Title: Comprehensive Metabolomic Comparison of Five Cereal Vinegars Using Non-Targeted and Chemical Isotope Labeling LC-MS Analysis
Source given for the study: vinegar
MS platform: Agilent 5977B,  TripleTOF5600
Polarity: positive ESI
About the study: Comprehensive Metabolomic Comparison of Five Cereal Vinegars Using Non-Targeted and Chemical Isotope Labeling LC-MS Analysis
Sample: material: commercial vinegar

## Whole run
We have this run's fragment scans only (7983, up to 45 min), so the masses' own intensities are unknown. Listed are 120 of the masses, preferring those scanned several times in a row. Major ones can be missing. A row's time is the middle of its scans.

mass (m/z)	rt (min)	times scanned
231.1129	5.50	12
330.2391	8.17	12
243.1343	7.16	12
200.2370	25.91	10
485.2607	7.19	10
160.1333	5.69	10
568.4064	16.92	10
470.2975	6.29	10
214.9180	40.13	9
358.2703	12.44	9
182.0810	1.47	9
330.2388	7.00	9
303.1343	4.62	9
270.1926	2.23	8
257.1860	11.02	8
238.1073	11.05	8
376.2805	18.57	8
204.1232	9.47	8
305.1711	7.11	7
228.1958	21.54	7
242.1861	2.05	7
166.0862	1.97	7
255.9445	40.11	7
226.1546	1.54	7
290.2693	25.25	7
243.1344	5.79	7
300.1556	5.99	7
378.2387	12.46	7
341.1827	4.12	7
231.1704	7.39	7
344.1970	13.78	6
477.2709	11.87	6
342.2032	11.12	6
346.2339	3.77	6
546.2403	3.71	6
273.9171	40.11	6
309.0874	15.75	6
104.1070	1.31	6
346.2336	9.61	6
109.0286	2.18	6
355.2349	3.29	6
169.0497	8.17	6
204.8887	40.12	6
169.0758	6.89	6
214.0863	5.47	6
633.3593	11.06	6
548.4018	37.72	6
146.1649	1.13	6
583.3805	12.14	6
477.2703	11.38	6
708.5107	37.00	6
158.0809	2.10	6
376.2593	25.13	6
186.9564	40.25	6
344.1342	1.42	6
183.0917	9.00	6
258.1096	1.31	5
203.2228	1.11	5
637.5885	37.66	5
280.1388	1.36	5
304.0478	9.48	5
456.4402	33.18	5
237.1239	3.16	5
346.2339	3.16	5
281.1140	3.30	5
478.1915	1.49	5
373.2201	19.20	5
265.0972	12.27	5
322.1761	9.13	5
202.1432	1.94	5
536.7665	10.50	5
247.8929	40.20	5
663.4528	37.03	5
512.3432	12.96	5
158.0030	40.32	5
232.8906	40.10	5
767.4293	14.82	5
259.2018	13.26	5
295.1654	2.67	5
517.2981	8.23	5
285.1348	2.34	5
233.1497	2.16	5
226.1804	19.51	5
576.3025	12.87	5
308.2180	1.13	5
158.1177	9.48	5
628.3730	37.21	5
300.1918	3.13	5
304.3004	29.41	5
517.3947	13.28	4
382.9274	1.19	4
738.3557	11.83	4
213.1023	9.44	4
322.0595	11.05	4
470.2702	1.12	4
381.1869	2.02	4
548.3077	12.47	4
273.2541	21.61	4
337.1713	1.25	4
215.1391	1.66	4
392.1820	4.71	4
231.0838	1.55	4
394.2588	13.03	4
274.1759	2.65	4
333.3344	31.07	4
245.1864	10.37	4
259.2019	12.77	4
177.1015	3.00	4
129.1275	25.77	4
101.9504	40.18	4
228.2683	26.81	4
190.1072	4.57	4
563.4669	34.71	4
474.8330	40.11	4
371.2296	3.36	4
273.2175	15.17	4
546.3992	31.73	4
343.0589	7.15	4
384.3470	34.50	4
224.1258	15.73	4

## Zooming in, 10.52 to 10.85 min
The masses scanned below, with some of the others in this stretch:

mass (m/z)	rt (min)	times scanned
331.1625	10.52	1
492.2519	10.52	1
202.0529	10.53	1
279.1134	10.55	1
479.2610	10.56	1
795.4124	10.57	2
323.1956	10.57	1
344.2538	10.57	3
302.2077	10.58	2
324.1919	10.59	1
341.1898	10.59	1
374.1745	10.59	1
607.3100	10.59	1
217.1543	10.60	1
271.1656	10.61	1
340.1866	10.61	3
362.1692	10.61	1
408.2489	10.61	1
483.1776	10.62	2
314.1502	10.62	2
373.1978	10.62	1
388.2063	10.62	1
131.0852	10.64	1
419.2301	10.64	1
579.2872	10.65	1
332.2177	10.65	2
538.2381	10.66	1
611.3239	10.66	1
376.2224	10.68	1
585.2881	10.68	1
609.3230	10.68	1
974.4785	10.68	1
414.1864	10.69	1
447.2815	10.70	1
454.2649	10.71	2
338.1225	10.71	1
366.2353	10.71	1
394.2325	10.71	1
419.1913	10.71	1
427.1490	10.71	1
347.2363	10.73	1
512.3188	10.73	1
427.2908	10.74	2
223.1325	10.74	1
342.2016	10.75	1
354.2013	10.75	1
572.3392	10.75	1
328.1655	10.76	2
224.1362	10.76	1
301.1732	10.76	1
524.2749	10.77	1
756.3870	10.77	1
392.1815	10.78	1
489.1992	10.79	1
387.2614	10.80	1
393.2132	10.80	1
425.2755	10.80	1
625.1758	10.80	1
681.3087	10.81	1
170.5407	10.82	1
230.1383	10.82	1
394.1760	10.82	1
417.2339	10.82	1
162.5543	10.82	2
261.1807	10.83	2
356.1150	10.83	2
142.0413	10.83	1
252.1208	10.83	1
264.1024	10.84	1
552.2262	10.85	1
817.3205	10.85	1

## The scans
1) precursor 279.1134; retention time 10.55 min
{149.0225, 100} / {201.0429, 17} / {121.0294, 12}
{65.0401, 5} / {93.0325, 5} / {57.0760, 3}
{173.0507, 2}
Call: Formula candidates: C14H16FN2O3+ 0.22.

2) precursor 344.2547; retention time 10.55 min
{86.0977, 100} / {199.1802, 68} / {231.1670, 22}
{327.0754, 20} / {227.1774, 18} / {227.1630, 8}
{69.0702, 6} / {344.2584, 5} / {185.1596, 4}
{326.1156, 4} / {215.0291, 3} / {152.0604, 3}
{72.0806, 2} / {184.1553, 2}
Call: C17H34N3O4+; most likely C17H33N3O4 as [M+H]+. No structure assigned.
Fragment ions: 69.0702 = C5H9+; 86.0977 = C5H12N+; 199.1802 = C11H23N2O+; 227.1774 = C12H23N2O2+; 344.2584 = precursor
Chance of each structure for C17H33N3O4 [M+H]+: Ile-Ile-Val, CCC(C)C(N)C(=O)NC(C(=O)NC(C(=O)O)C(C)C)C(C)CC 0.18; Leu-Ile-Val, CCC(C)C(NC(=O)C(N)CC(C)C)C(=O)NC(C(=O)O)C(C)C 0.07; Ile-Leu-Val, CCC(C)C(N)C(=O)NC(CC(C)C)C(=O)NC(C(=O)O)C(C)C 0.07; Leu-Leu-Val, CC(C)CC(N)C(=O)NC(CC(C)C)C(=O)NC(C(=O)O)C(C)C 0.05; none of these 0.63

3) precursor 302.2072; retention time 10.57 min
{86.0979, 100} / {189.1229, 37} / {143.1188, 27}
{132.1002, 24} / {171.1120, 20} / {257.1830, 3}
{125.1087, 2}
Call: C14H28N3O4+; most likely C14H27N3O4 as [M+H]+. No structure assigned.

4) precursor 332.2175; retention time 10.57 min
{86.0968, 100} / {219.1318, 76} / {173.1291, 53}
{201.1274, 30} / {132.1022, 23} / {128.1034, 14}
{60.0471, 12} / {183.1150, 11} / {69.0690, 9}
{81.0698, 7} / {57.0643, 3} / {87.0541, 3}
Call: C15H30N3O5+; most likely C15H29N3O5 as [M+H]+. No structure assigned.
Fragment ions: 69.0690 = C5H9+; 81.0698 = C6H9+; 86.0968 = C5H12N+; 132.1022 = C6H14NO2+; 173.1291 = C8H17N2O2+; 201.1274 = C14H17O+
Chance of each structure for C15H29N3O5 [M+H]+: Ile-Ser-Ile, CCC(C)C(N)C(=O)NC(CO)C(=O)NC(C(=O)O)C(C)CC 0.11; Leu-Ser-Leu, CC(C)CC(N)C(=O)NC(CO)C(=O)NC(CC(C)C)C(=O)O 0.06; Ile-Ser-Leu, CCC(C)C(N)C(=O)NC(CO)C(=O)NC(CC(C)C)C(=O)O 0.04; Leu-Ser-Ile, CCC(C)C(NC(=O)C(CO)NC(=O)C(N)CC(C)C)C(=O)O 0.04; none of these 0.75

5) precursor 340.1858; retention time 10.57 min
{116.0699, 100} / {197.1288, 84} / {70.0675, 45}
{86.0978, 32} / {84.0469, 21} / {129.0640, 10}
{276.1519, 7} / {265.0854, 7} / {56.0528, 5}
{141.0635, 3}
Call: Low-mass fragments fit 116.0699 C5H10NO2+, 86.0978 C5H12N+. Commonly read as 86.0978 (leucine or isoleucine immonium), though other structures fit.

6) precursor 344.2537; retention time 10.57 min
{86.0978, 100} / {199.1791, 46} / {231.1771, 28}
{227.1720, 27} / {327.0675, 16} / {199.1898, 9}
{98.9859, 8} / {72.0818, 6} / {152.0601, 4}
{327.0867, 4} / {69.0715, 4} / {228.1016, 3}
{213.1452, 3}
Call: Composition C17H34N3O4+; not identified further. A better scan would help confirm this.

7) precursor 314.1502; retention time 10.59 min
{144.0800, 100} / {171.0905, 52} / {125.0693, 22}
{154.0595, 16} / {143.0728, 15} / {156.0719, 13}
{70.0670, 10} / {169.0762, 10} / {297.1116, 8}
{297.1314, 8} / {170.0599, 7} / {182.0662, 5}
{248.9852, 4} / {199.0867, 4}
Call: C17H20N3O3+; most likely C17H19N3O3 as [M+H]+. No structure assigned.
Fragment ions: 143.0728 = C10H9N+•; 144.0800 = C10H10N+; 169.0762 = C11H9N2+; 170.0599 = C11H8NO+
Chance of each structure for C17H19N3O3 [M+H]+: O=C(O)C1CCCN1C(=O)C1Cc2c([nH]c3ccccc23)CN1 (in silico) 0.19; none of these 0.81

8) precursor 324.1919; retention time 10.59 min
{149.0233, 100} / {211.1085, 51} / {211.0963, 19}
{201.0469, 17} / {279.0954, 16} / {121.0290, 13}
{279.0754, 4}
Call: Formula candidates: C16H26N3O4+ 0.53. Top candidate: [M+H]+ of C16H25N3O4. Under C16H26N3O4+: peaks explained: 211.1085 C10H15N2O3+, 211.0963 C11H15O4+, 149.0233 C8H5O3+, 121.0290 C7H5O2+.

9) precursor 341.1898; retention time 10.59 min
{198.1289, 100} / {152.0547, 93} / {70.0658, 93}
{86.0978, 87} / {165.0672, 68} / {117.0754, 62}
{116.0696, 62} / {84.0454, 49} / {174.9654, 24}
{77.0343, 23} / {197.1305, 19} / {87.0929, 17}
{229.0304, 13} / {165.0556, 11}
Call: [M+H]+ of C16H25N3O5; a weak lead is CCC(C)C(NC(=O)C1CCC(=O)N1)C(=O)N1CCCC1C(=O)O or something close to it. The selected precursor is its M+1 isotope peak.

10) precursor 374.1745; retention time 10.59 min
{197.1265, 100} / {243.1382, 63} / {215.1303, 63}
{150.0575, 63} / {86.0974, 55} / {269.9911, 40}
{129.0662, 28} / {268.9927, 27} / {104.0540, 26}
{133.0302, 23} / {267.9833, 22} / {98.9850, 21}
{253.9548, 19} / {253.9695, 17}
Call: Tentative composition C16H28N3O5S+.
Fragment ions: 86.0974 = C5H12N+; 104.0540 = C4H10NS+; 129.0662 = C5H9N2O2+; 150.0575 = C5H12NO2S+; 215.1303 = C14H17NO+•; 243.1382 = C14H17N3O+•

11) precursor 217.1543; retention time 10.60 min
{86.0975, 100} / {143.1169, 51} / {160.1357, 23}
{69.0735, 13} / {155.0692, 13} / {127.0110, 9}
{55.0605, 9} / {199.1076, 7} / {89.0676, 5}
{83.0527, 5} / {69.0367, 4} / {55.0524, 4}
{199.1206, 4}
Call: Tentative composition C10H21N2O3+. This spectrum alone may not be enough to confirm it.
Fragment ions: 86.0975 = C5H12N+

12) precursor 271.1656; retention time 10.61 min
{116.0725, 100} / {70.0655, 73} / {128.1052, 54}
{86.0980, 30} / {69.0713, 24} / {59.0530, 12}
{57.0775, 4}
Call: Composition C13H23N2O4+; not identified further. A better scan would help confirm this. Some main peaks are unassigned, so the spectrum may be mixed.

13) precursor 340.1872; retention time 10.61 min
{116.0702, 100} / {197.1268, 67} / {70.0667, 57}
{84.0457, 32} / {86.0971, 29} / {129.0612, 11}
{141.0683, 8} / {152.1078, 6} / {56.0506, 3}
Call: [M+H]+ of C16H25N3O5; a weak lead is CCC(C)C(NC(=O)C1CCC(=O)N1)C(=O)N1CCCC1C(=O)O or something close to it.
Fragment ions: 84.0457 = C4H6NO+; 86.0971 = C5H12N+; 116.0702 = C5H10NO2+; 152.1078 = C9H14NO+
Chance of each structure for C16H25N3O5 [M+H]+: CCC(C)C(NC(=O)C1CCC(=O)N1)C(=O)N1CCCC1C(=O)O 0.36; CC(C)CC(NC(=O)C1CCC(=O)N1)C(=O)N1CCCC1C(=O)O 0.11; none of these 0.53

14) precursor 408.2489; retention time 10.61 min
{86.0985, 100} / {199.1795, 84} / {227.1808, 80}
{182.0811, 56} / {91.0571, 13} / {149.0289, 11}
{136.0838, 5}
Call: Composition C21H34N3O5+; not identified further. Likely class: Polypeptides.
Fragment ions: 182.0811 = C9H12NO3+; 199.1795 = C11H23N2O+; 227.1808 = C17H23+

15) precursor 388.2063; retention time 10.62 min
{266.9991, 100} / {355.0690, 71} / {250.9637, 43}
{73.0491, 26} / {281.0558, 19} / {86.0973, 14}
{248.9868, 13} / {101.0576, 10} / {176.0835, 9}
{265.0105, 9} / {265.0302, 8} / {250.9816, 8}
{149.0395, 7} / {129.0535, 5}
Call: Likely siloxane background ion.

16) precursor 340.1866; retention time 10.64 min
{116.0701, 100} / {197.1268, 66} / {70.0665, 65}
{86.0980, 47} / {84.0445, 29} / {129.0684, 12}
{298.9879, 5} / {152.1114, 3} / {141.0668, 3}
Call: Low-mass fragments fit 116.0701 C5H10NO2+, 84.0445 C4H6NO+. Commonly read as 84.0445 (glutamate or glutamine fragment), though other structures fit.

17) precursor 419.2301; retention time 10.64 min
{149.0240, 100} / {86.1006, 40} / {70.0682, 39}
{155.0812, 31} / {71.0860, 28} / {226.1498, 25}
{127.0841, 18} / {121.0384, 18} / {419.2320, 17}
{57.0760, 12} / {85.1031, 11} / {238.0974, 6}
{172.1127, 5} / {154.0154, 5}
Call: Low-mass fragments fit 172.1127 C12H14N+, 71.0860 C5H11+.

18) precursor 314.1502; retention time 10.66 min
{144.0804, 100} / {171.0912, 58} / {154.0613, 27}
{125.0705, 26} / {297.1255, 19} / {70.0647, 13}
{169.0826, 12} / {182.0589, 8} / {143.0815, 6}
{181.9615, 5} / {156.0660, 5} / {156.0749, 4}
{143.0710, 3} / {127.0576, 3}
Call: C17H20N3O3+; most likely C17H19N3O3 as [M+H]+. No structure assigned.
Fragment ions: 70.0647 = C4H8N+; 125.0705 = C6H9N2O+; 143.0815 = C6H11N2O2+; 144.0804 = C10H10N+; 154.0613 = C6H8N3O2+; 171.0912 = C11H11N2+; 297.1255 = C17H17N2O3+ loss of NH3
Chance of each structure for C17H19N3O3 [M+H]+: O=C(O)C1CCCN1C(=O)C1Cc2c([nH]c3ccccc23)CN1 (in silico) 0.19; none of these 0.81

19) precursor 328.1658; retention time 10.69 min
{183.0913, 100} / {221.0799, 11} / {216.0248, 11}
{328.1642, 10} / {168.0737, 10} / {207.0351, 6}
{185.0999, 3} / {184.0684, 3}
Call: Tentative composition C18H22N3O3+.
Fragment ions: 183.0913 = C12H11N2+; 221.0799 = C10H11N3O3+•; 328.1642 = precursor

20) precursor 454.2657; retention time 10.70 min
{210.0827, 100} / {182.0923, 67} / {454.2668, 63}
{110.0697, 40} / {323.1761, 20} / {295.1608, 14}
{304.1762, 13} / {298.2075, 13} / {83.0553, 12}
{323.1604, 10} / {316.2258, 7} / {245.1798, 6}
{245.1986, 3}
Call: Tentative composition C21H36N5O6+. This ion alone may not settle the call.
Fragment ions: 182.0923 = C8H12N3O2+; 295.1608 = C10H23N4O6+; 298.2075 = C10H28N5O5+; 323.1604 = C16H23N2O5+; 323.1761 = C20H23N2O2+; 454.2668 = precursor

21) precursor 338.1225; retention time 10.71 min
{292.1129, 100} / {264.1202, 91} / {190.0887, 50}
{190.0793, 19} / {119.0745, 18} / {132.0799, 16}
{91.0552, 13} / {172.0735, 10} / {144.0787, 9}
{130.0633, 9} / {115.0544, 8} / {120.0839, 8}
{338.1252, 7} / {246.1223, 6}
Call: Low-mass fragments fit 115.0544 C9H7+, 91.0552 C7H7+.

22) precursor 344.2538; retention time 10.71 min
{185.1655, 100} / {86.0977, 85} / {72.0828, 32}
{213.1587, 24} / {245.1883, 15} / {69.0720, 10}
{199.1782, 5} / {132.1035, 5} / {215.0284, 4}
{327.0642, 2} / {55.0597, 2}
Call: C17H34N3O4+; most likely C17H33N3O4 as [M+H]+. No structure assigned. Likely class: Polypeptides.
Fragment ions: 86.0977 = C5H12N+; 185.1655 = C10H21N2O+; 213.1587 = C11H21N2O2+; 245.1883 = C15H23N3+•
Chance of each structure for C17H33N3O4 [M+H]+: Val-Ile-Ile, CCC(C)C(NC(=O)C(NC(=O)C(N)C(C)C)C(C)CC)C(=O)O 0.06; Val-Ile-Leu, CCC(C)C(NC(=O)C(N)C(C)C)C(=O)NC(CC(C)C)C(=O)O 0.04; Val-Leu-Ile, CCC(C)C(NC(=O)C(CC(C)C)NC(=O)C(N)C(C)C)C(=O)O 0.03; none of these 0.87

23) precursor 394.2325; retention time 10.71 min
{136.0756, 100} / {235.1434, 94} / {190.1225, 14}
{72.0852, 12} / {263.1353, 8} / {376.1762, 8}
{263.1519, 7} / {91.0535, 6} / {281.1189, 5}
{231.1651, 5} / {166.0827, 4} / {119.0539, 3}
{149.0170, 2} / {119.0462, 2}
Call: C20H32N3O5+; most likely C20H31N3O5 as [M+H]+. No structure assigned.
Fragment ions: 91.0535 = C7H7+; 136.0756 = C8H10NO+; 190.1225 = C12H16NO+; 235.1434 = C13H19N2O2+
Chance of each structure for C20H31N3O5 [M+H]+: Tyr-Val-Leu, CC(C)CC(NC(=O)C(NC(=O)C(N)Cc1ccc(O)cc1)C(C)C)C(=O)O 0.11; Tyr-Val-Ile, CCC(C)C(NC(=O)C(NC(=O)C(N)Cc1ccc(O)cc1)C(C)C)C(=O)O 0.07; none of these 0.82

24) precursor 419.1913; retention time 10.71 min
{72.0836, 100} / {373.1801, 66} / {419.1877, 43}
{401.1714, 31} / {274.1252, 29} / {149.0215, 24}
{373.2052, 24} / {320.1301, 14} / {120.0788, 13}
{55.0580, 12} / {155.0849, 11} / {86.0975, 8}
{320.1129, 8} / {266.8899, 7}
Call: Low-mass fragments fit 86.0975 C5H12N+.

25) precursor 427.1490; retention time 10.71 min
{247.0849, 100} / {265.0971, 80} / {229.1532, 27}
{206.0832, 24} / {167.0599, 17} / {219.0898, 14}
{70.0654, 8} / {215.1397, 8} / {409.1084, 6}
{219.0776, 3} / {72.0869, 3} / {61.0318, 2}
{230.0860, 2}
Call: C22H23N2O7+; most likely C22H22N2O7 as [M+H]+. No structure assigned.
Fragment ions: 70.0654 = C4H8N+; 167.0599 = C11H7N2+; 206.0832 = C14H10N2+•; 219.0898 = C12H13NO3+•; 247.0849 = C13H13NO4+•; 265.0971 = C16H13N2O2+
Chance of each structure for C22H22N2O7 [M+H]+: OCC1OC(OCc2ccoc2-c2nccc3c2[nH]c2ccccc23)C(O)C(O)C1O (in silico) 0.09; OCC1OC(OCc2ccc(-c3nccc4c3[nH]c3ccccc34)o2)C(O)C(O)C1O (in silico) 0.03; OCC1OC(OCc2ccc(-c3nccc4[nH]c5ccccc5c34)o2)C(O)C(O)C1O (in silico) 0.03; none of these 0.85

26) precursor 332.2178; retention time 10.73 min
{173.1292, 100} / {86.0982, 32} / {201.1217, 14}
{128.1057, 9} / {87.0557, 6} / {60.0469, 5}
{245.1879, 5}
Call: C15H30N3O5+; most likely C15H29N3O5 as [M+H]+. No structure assigned. A better scan would help confirm this.
Fragment ions: 87.0557 = C3H7N2O+; 173.1292 = C8H17N2O2+; 245.1879 = C12H25N2O3+ loss of C3H5NO2
Chance of each structure for C15H29N3O5 [M+H]+: Ile-Ser-Ile, CCC(C)C(N)C(=O)NC(CO)C(=O)NC(C(=O)O)C(C)CC 0.10; Leu-Ser-Leu, CC(C)CC(N)C(=O)NC(CO)C(=O)NC(CC(C)C)C(=O)O 0.05; Ile-Ser-Leu, CCC(C)C(N)C(=O)NC(CO)C(=O)NC(CC(C)C)C(=O)O 0.04; Leu-Ser-Ile, CCC(C)C(NC(=O)C(CO)NC(=O)C(N)CC(C)C)C(=O)O 0.04; none of these 0.77

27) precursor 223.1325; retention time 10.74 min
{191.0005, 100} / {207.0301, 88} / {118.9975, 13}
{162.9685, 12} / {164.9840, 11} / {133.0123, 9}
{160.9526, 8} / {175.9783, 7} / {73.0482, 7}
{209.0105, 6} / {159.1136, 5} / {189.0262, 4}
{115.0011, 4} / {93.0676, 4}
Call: Tentative composition C13H19O3+. This spectrum alone may not be enough to confirm it. Some main peaks are unassigned, so the spectrum may be mixed.

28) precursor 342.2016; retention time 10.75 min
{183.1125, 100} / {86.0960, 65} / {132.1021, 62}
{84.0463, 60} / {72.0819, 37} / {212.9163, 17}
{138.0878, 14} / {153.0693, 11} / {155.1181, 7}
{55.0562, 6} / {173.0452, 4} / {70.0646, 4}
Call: C16H28N3O5+; most likely C16H27N3O5 as [M+H]+. No structure assigned. Likely class: Carboxylic acids and derivatives.
Fragment ions: 72.0819 = C4H10N+; 86.0960 = C5H12N+; 132.1021 = C6H14NO2+; 138.0878 = C3H12N3O3+; 153.0693 = C12H9+; 155.1181 = C8H15N2O+; 183.1125 = C9H15N2O2+
Chance of each structure for C16H27N3O5 [M+H]+: CC(C)CC(NC(=O)C(NC(=O)C1CCC(=O)N1)C(C)C)C(=O)O (in silico) 0.09; CCC(C)C(NC(=O)C(NC(=O)C1CCC(=O)N1)C(C)C)C(=O)O (in silico) 0.04; none of these 0.87

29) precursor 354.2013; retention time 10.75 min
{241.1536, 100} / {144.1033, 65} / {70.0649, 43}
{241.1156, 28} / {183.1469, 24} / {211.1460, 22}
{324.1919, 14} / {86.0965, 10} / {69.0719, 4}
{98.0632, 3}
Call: Tentative composition C15H29N3NaO5+. This ion alone may not settle the call.
Fragment ions: 70.0649 = C4H8N+; 86.0965 = C5H12N+; 144.1033 = C7H14NO2+; 183.1469 = C8H20N2NaO+; 241.1156 = C9H18N2NaO4+; 324.1919 = C14H27N3NaO4+ loss of CH2O

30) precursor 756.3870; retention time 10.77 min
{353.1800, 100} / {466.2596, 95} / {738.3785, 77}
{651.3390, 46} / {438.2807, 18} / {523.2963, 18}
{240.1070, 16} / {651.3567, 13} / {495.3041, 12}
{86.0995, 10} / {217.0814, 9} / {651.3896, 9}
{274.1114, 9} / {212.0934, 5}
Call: Losses from the precursor: H2O to 738.3785.

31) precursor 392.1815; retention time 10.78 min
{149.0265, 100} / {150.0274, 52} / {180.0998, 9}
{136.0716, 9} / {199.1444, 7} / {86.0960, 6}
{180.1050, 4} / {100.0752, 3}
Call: Formula candidates: C19H26N3O6+ 0.35. Low-mass fragments fit 86.0960 C5H12N+.

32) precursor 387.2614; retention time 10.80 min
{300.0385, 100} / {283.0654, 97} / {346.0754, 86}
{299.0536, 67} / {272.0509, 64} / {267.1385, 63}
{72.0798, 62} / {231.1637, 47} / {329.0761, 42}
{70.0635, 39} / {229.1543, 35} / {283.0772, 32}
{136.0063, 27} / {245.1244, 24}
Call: Tentative composition C18H35N4O5+. A better scan would help confirm this. Some main peaks are unassigned, so the spectrum may be mixed.

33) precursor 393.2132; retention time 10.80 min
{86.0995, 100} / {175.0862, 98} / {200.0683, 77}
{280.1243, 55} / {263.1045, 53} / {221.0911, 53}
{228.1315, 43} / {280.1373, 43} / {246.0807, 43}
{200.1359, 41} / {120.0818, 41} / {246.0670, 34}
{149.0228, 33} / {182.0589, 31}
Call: Composition C19H29N4O5+; not identified further. Likely class: Polypeptides. A better scan would help confirm this.
Fragment ions: 120.0818 = C8H10N+; 149.0228 = C8H5O3+; 175.0862 = C10H11N2O+; 221.0911 = C11H13N2O3+; 246.0807 = C16H10N2O+•; 263.1045 = C13H15N2O4+

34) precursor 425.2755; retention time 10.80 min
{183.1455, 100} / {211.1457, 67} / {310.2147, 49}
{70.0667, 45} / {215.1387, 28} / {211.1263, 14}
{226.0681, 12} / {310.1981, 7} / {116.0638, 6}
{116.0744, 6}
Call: Composition C21H37N4O5+; not identified further. A better scan would help confirm this.

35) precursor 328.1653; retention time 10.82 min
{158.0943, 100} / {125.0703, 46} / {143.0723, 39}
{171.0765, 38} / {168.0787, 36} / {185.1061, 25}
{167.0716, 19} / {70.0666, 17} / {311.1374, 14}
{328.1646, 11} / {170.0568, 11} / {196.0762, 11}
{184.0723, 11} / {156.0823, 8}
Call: C18H22N3O3+; most likely C18H21N3O3 as [M+H]+. No structure assigned. Likely class: Harmala alkaloids.
Fragment ions: 125.0703 = C6H9N2O+; 143.0723 = C10H9N+•; 167.0716 = C9H11O3+; 168.0787 = C9H12O3+•; 170.0568 = C6H8N3O3+; 171.0765 = C7H11N2O3+; 196.0762 = C13H10NO+; 311.1374 = C18H19N2O3+ loss of NH3; 328.1646 = precursor
Chance of each structure for C18H21N3O3 [M+H]+: CC1NC(C(=O)N2CCCC2C(=O)O)Cc2c1[nH]c1ccccc21 (in silico) 0.17; none of these 0.83

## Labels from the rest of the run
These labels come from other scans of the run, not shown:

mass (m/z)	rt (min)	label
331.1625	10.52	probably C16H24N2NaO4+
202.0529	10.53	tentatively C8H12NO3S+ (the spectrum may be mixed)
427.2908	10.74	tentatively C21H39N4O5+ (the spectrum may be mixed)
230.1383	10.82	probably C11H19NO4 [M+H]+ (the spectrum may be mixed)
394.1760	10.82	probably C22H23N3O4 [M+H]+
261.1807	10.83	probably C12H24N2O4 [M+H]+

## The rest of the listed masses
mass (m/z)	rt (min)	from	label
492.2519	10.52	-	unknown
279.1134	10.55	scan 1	unknown
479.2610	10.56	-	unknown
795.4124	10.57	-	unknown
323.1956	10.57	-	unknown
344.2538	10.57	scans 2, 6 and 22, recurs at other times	probably C17H33N3O4 [M+H]+ (perhaps background, or a peak's tail)
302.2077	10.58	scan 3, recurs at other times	probably C14H27N3O4 [M+H]+ (perhaps background, or a peak's tail)
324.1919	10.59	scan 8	unknown
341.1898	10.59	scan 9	perhaps an isotope peak of C16H26N3O5+
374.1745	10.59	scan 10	tentatively C16H28N3O5S+
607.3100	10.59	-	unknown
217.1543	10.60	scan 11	tentatively C10H21N2O3+
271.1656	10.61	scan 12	probably C13H23N2O4+ (the spectrum may be mixed)
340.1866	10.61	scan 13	tentatively CCC(C)C(NC(=O)C1CCC(=O)N1)C(=O)N1CCCC1C(=O)O or an isomer, C16H25N3O5 [M+H]+
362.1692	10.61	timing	probably [M+Na]+ of the molecule that gives 340.1866 (tentatively CCC(C)C(NC(=O)C1CCC(=O)N1)C(=O)N1CCCC1C(=O)O or an isomer)
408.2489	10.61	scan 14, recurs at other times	C21H34N3O5+ (perhaps background, or a peak's tail)
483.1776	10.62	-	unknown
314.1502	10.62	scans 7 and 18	probably C17H19N3O3 [M+H]+
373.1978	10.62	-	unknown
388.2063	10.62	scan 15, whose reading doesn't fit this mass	unknown
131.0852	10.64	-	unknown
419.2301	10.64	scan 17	unknown
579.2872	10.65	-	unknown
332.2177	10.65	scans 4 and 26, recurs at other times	probably C15H29N3O5 [M+H]+ (perhaps background, or a peak's tail)
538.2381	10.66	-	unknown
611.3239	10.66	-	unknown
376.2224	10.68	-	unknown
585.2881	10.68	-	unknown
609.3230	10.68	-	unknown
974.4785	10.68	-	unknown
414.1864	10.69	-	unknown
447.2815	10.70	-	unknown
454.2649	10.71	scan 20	tentatively C21H36N5O6+
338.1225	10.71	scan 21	unknown
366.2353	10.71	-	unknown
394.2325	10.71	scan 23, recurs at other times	probably C20H31N3O5 [M+H]+ (perhaps background, or a peak's tail)
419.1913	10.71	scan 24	unknown
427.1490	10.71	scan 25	probably C22H22N2O7 [M+H]+
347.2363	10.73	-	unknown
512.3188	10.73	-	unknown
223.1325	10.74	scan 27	tentatively C13H19O3+ (the spectrum may be mixed)
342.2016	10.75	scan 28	probably C16H27N3O5 [M+H]+
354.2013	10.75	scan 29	tentatively C15H29N3NaO5+
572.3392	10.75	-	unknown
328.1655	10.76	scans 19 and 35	probably C18H21N3O3 [M+H]+
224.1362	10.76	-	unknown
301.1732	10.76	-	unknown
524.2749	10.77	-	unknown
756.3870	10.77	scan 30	unknown
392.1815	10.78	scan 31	unknown
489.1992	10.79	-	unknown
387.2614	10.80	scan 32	tentatively C18H35N4O5+ (the spectrum may be mixed)
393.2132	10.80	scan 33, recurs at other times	probably C19H29N4O5+ (perhaps background, or a peak's tail)
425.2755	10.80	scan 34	probably C21H37N4O5+
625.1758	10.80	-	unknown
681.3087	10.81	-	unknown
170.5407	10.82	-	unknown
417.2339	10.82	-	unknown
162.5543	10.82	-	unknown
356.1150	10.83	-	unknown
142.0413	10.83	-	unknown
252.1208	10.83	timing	probably [M+Na]+ of the molecule that gives 230.1383 (C11H19NO4)
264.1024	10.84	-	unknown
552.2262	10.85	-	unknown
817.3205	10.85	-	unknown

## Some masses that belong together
- At 10.61 min, 2 masses probably come from one molecule, tentatively CCC(C)C(NC(=O)C1CCC(=O)N1)C(=O)N1CCCC1C(=O)O or an isomer (C16H25N3O5): 340.1866 [M+H]+ and 362.1692 [M+Na]+.
- At 10.82 min, 2 masses probably come from one molecule, C11H19NO4: 230.1383 [M+H]+ and 252.1208 [M+Na]+.